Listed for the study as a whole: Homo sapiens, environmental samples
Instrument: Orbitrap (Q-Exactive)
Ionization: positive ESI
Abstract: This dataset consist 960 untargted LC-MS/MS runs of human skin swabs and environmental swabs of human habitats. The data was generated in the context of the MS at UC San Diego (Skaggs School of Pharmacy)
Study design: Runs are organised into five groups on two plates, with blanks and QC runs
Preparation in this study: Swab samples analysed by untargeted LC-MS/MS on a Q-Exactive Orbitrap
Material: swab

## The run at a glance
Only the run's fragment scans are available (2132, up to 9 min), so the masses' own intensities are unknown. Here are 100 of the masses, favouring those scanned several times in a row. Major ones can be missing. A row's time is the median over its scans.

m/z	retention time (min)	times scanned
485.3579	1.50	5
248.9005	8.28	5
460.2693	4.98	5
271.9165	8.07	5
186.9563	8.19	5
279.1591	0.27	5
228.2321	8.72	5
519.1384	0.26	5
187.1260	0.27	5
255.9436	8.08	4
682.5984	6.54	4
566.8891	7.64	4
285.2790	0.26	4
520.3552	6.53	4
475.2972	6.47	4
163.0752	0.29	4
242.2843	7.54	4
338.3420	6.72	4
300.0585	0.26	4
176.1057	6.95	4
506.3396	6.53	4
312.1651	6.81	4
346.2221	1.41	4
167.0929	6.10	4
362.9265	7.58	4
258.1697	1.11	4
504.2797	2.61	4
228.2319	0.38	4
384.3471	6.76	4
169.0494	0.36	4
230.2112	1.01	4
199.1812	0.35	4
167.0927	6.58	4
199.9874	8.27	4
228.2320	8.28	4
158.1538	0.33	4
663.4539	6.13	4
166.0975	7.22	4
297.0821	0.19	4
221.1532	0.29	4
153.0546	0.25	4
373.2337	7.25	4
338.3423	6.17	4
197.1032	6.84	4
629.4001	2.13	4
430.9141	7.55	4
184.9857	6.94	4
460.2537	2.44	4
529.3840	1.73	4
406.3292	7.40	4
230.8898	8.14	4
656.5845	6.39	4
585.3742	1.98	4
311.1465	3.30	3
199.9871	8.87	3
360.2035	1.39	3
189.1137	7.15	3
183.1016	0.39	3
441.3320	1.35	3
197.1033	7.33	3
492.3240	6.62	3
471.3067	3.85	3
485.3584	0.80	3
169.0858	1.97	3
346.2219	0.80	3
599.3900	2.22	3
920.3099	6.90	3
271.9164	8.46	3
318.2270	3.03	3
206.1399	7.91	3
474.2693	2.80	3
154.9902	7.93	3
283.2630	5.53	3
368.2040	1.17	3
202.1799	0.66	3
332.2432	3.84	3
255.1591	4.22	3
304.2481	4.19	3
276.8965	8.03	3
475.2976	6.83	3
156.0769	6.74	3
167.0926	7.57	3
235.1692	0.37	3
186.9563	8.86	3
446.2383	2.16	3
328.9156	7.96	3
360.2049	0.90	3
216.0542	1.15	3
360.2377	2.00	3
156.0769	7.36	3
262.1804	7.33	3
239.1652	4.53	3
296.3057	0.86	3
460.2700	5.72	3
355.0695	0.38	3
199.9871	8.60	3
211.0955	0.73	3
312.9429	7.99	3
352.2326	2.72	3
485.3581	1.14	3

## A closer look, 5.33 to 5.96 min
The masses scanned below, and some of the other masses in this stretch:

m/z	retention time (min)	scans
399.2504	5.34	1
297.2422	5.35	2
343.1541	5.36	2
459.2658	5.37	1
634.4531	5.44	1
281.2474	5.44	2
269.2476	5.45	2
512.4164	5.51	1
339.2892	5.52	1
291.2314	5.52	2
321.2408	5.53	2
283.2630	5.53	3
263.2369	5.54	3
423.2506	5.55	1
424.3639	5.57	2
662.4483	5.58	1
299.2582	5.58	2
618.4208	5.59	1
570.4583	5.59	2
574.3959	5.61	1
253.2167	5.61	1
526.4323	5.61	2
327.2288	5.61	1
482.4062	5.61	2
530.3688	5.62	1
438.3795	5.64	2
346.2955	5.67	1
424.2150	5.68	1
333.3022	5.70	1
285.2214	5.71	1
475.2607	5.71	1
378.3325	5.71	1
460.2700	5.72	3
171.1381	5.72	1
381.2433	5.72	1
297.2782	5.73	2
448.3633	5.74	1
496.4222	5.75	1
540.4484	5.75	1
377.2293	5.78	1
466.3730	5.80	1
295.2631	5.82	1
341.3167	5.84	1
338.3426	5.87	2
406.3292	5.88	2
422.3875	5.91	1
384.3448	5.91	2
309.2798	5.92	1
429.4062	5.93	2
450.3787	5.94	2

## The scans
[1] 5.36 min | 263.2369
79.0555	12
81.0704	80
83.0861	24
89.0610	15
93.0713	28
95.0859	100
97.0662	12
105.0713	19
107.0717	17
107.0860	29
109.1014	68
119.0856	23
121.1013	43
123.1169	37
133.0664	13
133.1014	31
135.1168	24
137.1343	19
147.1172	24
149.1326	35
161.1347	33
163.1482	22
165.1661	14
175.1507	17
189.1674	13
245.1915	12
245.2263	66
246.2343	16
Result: Neutral losses: H2O to 245.2263. Ranked ion formulas (unconfirmed): C18H31O+ 0.96. Assuming C18H31O+: fragments: 245.2263 C18H29+, 163.1482 C12H19+, 149.1326 C11H17+, 147.1172 C11H15+, 135.1168 C10H15+, 133.1014 C10H13+, 121.1013 C9H13+, 119.0856 C9H11+, 109.1014 C8H13+, 107.0860 C8H11+, 95.0859 C7H11+, 83.0861 C6H11+, 81.0704 C6H9+. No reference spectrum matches.

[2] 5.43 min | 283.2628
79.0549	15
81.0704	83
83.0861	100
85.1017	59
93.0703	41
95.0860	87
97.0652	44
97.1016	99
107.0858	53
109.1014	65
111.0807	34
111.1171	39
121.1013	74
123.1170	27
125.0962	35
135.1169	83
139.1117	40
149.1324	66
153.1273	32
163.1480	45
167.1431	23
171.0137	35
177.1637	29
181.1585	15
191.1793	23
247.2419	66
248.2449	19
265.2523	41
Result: The ion is C18H35O2+.
Peak formulas, by exact mass: 79.0549 C6H7+ | 81.0704 C6H9+ | 83.0861 C6H11+ | 85.1017 C6H13+ | 93.0703 C7H9+ | 95.0860 C7H11+ | 97.0652 C6H9O+ | 97.1016 C7H13+ | 107.0858 C8H11+ | 109.1014 C8H13+ | 111.0807 C7H11O+ | 111.1171 C8H15+ | 121.1013 C9H13+ | 125.0962 C8H13O+ | 135.1169 C10H15+ | 139.1117 C9H15O+ | 149.1324 C11H17+ | 153.1273 C10H17O+ | 167.1431 C11H19O+ | 181.1585 C12H21O+ | 247.2419 C18H31+ (2 H2O lost) | 265.2523 C18H33O+ (H2O lost)

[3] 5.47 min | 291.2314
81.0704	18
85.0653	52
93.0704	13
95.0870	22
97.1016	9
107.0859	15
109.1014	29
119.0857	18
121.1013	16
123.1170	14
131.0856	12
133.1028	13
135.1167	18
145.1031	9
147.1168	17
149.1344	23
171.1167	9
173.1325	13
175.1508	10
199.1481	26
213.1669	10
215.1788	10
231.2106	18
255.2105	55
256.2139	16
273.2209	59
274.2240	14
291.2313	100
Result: The ion is C19H31O2+.
Peak formulas, by exact mass: 81.0704 C6H9+ | 85.0653 C5H9O+ | 93.0704 C7H9+ | 97.1016 C7H13+ | 107.0859 C8H11+ | 109.1014 C8H13+ | 119.0857 C9H11+ | 121.1013 C9H13+ | 131.0856 C10H11+ | 135.1167 C10H15+ | 147.1168 C11H15+ | 173.1325 C13H17+ | 215.1788 C16H23+ (C3H8O2 lost) | 231.2106 C17H27+ (C2H4O2 lost) | 255.2105 C19H27+ (2 H2O lost) | 273.2209 C19H29O+ (H2O lost) | 291.2313 C19H31O2+ precursor

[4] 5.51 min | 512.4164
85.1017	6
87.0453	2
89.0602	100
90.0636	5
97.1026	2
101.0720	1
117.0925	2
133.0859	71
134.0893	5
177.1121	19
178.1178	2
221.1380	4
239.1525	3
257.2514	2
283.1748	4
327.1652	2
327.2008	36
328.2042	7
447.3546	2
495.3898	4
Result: Level 3: related to the [M+NH4]+ ion of Polidocanol, CCCCCCCCCCCCOCCOCCOCCOCCOCCOCCOCCOCCOCCO, with -C4H8O2 (-88.0524 Da). So [M+NH4]+ of C26H54O8. The link is tentative.
Peak formulas, by exact mass: 85.1017 C6H13+ | 89.0602 C4H9O2+ | 133.0859 C6H13O3+ | 177.1121 C8H17O4+ | 221.1380 C10H21O5+ | 283.1748 C12H27O7+ | 327.2008 C14H31O8+ | 495.3898 C26H55O8+ (NH3 lost)

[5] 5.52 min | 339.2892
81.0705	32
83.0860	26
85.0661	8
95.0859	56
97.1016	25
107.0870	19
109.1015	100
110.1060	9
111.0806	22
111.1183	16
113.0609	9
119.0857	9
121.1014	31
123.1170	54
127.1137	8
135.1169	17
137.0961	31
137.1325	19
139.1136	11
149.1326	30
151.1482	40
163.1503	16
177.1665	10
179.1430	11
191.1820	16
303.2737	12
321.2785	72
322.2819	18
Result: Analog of Lactobacillic acid (CCCCCCC1CC1CCCCCCCCCC(=O)O); mass difference +42.0106, +C2H2O. Likely C21H38O3, observed as [M+H]+. Treat the relationship as a lead only.
Peak formulas, by exact mass: 81.0705 C6H9+ | 83.0860 C6H11+ | 95.0859 C7H11+ | 97.1016 C7H13+ | 109.1015 C8H13+ | 111.0806 C7H11O+ | 121.1014 C9H13+ | 135.1169 C10H15+ | 137.0961 C9H13O+ | 137.1325 C10H17+ | 149.1326 C11H17+ | 151.1482 C11H19+ | 179.1430 C12H19O+ | 321.2785 C21H37O2+ (H2O lost)

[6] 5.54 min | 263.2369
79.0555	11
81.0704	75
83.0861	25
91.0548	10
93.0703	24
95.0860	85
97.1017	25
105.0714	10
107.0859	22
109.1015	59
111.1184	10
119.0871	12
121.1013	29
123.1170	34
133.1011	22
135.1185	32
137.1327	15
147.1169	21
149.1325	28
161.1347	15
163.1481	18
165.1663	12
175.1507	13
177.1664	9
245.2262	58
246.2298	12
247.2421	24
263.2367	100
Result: The ion is C18H31O+. Class: Fatty Acyls.
Peak formulas, by exact mass: 81.0704 C6H9+ | 83.0861 C6H11+ | 91.0548 C7H7+ | 93.0703 C7H9+ | 95.0860 C7H11+ | 97.1017 C7H13+ | 107.0859 C8H11+ | 109.1015 C8H13+ | 121.1013 C9H13+ | 133.1011 C10H13+ | 137.1327 C10H17+ | 147.1169 C11H15+ | 149.1325 C11H17+ | 163.1481 C12H19+ | 245.2262 C18H29+ (H2O lost) | 263.2367 C18H31O+ precursor

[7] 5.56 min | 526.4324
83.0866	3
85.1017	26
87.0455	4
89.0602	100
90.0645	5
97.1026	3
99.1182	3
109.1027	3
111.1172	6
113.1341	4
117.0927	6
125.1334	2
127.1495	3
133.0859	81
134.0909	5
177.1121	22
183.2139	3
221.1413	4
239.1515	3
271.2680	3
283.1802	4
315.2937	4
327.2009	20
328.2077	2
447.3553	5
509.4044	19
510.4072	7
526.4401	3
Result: Ion C27H60NO8+, likely [M+NH4]+ of C27H56O8; structure open. Class: Organooxygen compounds.
Ranked candidates for C27H56O8 [M+NH4]+: 19% CCCCCCCCCCCCCOCCOCCOCCOCCOCCOCCOCCO | 10% CCCCCCCCCCCC(C)OCCOCCOCCOCCOCCOCCOCCO (in silico) | 71% something else
Peak formulas, by exact mass: 85.1017 C6H13+ | 111.1172 C8H15+ | 327.2009 C14H31O8+ | 509.4044 C27H57O8+ (NH3 lost)

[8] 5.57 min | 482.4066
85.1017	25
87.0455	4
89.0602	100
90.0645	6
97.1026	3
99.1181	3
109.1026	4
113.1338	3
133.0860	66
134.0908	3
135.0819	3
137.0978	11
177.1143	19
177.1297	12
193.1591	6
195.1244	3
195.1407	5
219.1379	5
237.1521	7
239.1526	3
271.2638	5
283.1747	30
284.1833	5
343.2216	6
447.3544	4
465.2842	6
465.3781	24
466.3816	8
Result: Ion C25H56NO7+, likely [M+NH4]+ of C25H52O7; structure open. Class: Organooxygen compounds.
Peak formulas, by exact mass: 85.1017 C6H13+ | 193.1591 C13H21O+ | 219.1379 C14H19O2+ | 283.1747 C12H27O7+ | 465.3781 C25H53O7+ (NH3 lost)

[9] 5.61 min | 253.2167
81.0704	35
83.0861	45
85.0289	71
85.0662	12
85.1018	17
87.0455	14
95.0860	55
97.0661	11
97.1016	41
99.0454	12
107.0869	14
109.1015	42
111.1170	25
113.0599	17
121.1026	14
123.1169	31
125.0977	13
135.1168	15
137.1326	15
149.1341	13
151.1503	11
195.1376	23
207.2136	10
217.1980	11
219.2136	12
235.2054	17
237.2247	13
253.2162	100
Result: The ion is C16H29O2+.
Peak formulas, by exact mass: 81.0704 C6H9+ | 83.0861 C6H11+ | 85.0289 C4H5O2+ | 85.1018 C6H13+ | 95.0860 C7H11+ | 97.1016 C7H13+ | 109.1015 C8H13+ | 111.1170 C8H15+ | 113.0599 C6H9O2+ | 135.1168 C10H15+ | 137.1326 C10H17+ | 195.1376 C12H19O2+ (C4H10 lost) | 235.2054 C16H27O+ (H2O lost) | 253.2162 C16H29O2+ precursor

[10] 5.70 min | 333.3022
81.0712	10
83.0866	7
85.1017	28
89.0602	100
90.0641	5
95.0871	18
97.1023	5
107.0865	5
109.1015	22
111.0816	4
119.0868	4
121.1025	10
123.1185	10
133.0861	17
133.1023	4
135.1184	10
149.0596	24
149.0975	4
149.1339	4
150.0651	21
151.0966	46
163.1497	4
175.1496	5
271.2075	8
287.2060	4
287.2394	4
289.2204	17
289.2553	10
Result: Small ions: 109.1015 C8H13+, 107.0865 C8H11+, 89.0602 C4H9O2+, 85.1017 C6H13+. Commonly read as 89.0602 (polyethylene glycol unit), though other structures fit. Formula: undetermined. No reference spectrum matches.

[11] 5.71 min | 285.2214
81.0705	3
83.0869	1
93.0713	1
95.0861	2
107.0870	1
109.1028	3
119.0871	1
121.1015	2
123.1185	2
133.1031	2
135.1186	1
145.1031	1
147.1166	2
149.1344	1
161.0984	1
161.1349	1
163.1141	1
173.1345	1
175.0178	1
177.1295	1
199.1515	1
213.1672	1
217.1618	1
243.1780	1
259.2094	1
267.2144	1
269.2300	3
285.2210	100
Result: The ion is C20H29O+. A better scan would help confirm this.

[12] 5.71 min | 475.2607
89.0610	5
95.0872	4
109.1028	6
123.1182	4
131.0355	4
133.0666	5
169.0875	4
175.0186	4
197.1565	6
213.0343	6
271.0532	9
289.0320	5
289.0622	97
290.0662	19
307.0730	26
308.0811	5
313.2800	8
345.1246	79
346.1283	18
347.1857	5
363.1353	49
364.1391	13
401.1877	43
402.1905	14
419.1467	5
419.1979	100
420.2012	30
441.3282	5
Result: Neutral losses: C4H8 to 419.1979. Ranked ion formulas (unconfirmed): C27H40O5P+ 0.27. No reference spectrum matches.

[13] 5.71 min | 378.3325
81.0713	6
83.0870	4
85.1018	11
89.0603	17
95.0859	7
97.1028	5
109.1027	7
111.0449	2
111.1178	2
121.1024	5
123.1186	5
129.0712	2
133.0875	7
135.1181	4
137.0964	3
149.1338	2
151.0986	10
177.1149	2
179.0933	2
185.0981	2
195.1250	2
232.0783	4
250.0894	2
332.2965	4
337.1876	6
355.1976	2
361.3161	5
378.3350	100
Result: Best ion formula, uncertain: C22H45NNaO2+. Another ion of the same compound would help confirm this.

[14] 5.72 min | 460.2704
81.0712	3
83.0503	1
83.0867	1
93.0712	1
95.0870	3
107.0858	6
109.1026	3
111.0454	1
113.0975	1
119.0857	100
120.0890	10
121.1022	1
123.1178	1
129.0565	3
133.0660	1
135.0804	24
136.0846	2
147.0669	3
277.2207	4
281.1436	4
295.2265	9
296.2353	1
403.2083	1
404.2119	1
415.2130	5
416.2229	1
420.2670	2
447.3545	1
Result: Best ion formula, uncertain: C26H38NO6+. A better scan would help confirm this.
Peak formulas, by exact mass: 107.0858 C8H11+ | 119.0857 C9H11+ | 135.0804 C9H11O+ | 295.2265 C18H31O3+ | 415.2130 C24H31O6+ (C2H7N lost)

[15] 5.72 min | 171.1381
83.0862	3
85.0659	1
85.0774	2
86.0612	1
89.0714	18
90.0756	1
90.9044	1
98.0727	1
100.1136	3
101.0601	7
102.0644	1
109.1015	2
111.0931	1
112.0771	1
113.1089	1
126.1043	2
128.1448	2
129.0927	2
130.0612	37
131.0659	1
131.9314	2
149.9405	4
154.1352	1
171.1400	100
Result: Small ions: 109.1015 C8H13+, 101.0601 C5H9O2+, 83.0862 C6H11+. Formula: undetermined. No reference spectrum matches.

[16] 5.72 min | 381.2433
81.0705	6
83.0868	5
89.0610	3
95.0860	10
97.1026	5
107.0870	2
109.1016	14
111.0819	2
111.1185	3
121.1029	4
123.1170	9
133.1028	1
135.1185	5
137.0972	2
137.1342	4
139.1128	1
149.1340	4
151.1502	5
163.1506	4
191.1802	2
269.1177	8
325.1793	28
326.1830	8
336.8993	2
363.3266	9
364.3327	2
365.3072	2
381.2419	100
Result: Best ion formula, uncertain: C25H33O3+. This spectrum alone may not be enough to confirm it.
Peak formulas, by exact mass: 81.0705 C6H9+ | 95.0860 C7H11+ | 109.1016 C8H13+ | 137.0972 C9H13O+ | 139.1128 C9H15O+ | 191.1802 C14H23+ | 269.1177 C17H17O3+ | 325.1793 C21H25O3+ (C4H8 lost) | 381.2419 C25H33O3+ precursor

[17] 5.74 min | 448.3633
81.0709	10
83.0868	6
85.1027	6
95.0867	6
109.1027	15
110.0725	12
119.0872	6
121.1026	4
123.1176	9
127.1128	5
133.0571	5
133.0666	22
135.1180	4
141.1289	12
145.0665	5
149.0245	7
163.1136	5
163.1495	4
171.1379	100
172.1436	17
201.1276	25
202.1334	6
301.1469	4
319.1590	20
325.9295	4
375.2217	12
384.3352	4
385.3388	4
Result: Best ion formula, uncertain: C24H50NO6+.
Ranked candidates for C24H46O6 [M+NH4]+: 34% 2-[2-(2-octanoyloxyethoxy)ethoxy]ethyl decanoate, CCCCCCCCCC(=O)OCCOCCOCCOC(=O)CCCCCCC | 66% something else
Peak formulas, by exact mass: 81.0709 C6H9+ | 95.0867 C7H11+ | 127.1128 C8H15O+ | 171.1379 C10H19O2+ | 201.1276 C14H17O+

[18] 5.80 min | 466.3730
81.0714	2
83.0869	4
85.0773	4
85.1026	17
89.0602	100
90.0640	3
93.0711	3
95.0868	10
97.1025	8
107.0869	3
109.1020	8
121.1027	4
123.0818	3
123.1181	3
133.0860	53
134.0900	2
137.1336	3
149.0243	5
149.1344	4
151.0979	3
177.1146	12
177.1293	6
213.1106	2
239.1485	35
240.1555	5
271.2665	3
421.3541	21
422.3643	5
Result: Ion C24H52NO7+, likely [M+NH4]+ of C24H48O7; structure open.
Peak formulas, by exact mass: 109.1020 C8H13+ | 239.1485 C10H23O6+ | 421.3541 C23H49O6+ (CH3NO lost)

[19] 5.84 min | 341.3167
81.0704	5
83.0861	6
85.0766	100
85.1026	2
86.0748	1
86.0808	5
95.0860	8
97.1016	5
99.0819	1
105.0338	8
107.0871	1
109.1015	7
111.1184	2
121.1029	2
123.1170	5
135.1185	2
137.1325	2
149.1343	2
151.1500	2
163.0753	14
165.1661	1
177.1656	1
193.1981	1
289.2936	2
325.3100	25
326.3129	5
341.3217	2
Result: Ion C20H41N2O2+, likely [M+H]+ of C20H40N2O2; structure open.
Ranked candidates for C20H40N2O2 [M+H]+: 16% CCCCCCCCCCCCCCCC(=O)NCCCC(N)=O (in silico) | 84% something else
Peak formulas, by exact mass: 81.0704 C6H9+ | 83.0861 C6H11+ | 85.0766 C4H9N2+ | 95.0860 C7H11+ | 97.1016 C7H13+ | 105.0338 C7H5O+ | 109.1015 C8H13+

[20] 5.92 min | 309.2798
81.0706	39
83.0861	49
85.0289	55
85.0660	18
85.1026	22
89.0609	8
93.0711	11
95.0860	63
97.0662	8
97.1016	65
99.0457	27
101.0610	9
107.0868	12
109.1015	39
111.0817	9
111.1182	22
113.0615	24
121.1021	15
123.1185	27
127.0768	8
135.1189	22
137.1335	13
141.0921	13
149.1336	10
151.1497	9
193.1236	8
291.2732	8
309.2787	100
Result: The ion is C20H37O2+. Possibly formed in the source.
Peak formulas, by exact mass: 81.0706 C6H9+ | 83.0861 C6H11+ | 85.0289 C4H5O2+ | 93.0711 C7H9+ | 95.0860 C7H11+ | 97.1016 C7H13+ | 109.1015 C8H13+ | 111.0817 C7H11O+ | 121.1021 C9H13+ | 137.1335 C10H17+ | 141.0921 C8H13O2+ | 149.1336 C11H17+ | 309.2787 C20H37O2+ precursor

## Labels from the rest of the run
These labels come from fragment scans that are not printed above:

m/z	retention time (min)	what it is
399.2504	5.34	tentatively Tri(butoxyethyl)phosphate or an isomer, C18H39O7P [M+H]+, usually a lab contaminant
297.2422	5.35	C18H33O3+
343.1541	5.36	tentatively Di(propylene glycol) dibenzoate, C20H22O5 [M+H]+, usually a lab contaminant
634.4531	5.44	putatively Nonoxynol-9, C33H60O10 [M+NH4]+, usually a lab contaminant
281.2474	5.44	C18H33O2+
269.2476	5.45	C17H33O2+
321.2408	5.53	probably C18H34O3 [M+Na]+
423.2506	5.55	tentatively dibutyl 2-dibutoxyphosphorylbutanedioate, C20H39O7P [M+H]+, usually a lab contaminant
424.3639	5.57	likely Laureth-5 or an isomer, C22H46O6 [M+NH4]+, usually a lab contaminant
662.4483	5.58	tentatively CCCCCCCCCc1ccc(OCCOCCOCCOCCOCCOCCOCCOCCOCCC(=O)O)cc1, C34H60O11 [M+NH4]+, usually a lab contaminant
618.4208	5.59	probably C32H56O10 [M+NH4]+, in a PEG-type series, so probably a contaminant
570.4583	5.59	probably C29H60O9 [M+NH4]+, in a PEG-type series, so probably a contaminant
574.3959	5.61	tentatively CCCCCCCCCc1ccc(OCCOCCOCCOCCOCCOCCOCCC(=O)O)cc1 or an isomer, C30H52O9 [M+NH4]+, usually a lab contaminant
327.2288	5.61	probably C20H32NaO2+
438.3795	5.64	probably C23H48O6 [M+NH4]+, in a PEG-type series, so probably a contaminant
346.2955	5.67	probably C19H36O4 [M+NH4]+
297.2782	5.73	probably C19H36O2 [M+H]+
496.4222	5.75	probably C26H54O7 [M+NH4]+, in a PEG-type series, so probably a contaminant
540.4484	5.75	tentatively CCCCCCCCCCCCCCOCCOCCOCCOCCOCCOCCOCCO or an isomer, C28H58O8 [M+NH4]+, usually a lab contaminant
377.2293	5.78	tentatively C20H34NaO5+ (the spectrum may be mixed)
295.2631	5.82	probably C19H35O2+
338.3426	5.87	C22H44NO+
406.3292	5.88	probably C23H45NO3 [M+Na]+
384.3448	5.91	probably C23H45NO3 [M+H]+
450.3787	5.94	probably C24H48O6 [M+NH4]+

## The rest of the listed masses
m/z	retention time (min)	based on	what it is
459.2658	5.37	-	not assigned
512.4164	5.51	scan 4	probably C26H54O8 [M+NH4]+, in a PEG-type series, so probably a contaminant
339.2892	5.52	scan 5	probably C21H38O3 [M+H]+
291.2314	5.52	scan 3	C19H31O2+
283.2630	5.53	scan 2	C18H35O2+
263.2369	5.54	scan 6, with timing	probably [M+H-2H2O]+ of the molecule that gives 321.2408 (C18H34O3)
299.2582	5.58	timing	probably [M+H]+ of the molecule that gives 321.2408 (C18H34O3)
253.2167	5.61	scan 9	C16H29O2+
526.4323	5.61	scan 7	probably C27H56O8 [M+NH4]+, in a PEG-type series, so probably a contaminant
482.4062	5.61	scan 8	probably C25H52O7 [M+NH4]+, in a PEG-type series, so probably a contaminant
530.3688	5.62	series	likely an ethoxylated polymer, one of a series 44.026 Da apart in neutral mass
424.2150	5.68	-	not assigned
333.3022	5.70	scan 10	not assigned
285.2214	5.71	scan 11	probably C20H29O+
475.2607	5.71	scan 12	not assigned
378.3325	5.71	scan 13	tentatively C22H45NNaO2+
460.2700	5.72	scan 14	tentatively C26H38NO6+
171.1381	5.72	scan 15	not assigned
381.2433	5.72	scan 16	tentatively C25H33O3+
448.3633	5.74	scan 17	tentatively C24H50NO6+
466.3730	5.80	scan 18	probably C24H48O7 [M+NH4]+
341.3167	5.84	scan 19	probably C20H40N2O2 [M+H]+
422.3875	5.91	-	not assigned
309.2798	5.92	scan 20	C20H37O2+
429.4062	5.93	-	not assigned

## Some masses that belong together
- At 5.53 min, 3 masses probably come from one molecule, C18H34O3: 321.2408 [M+Na]+, 299.2582 [M+H]+ and 263.2369 [M+H-2H2O]+.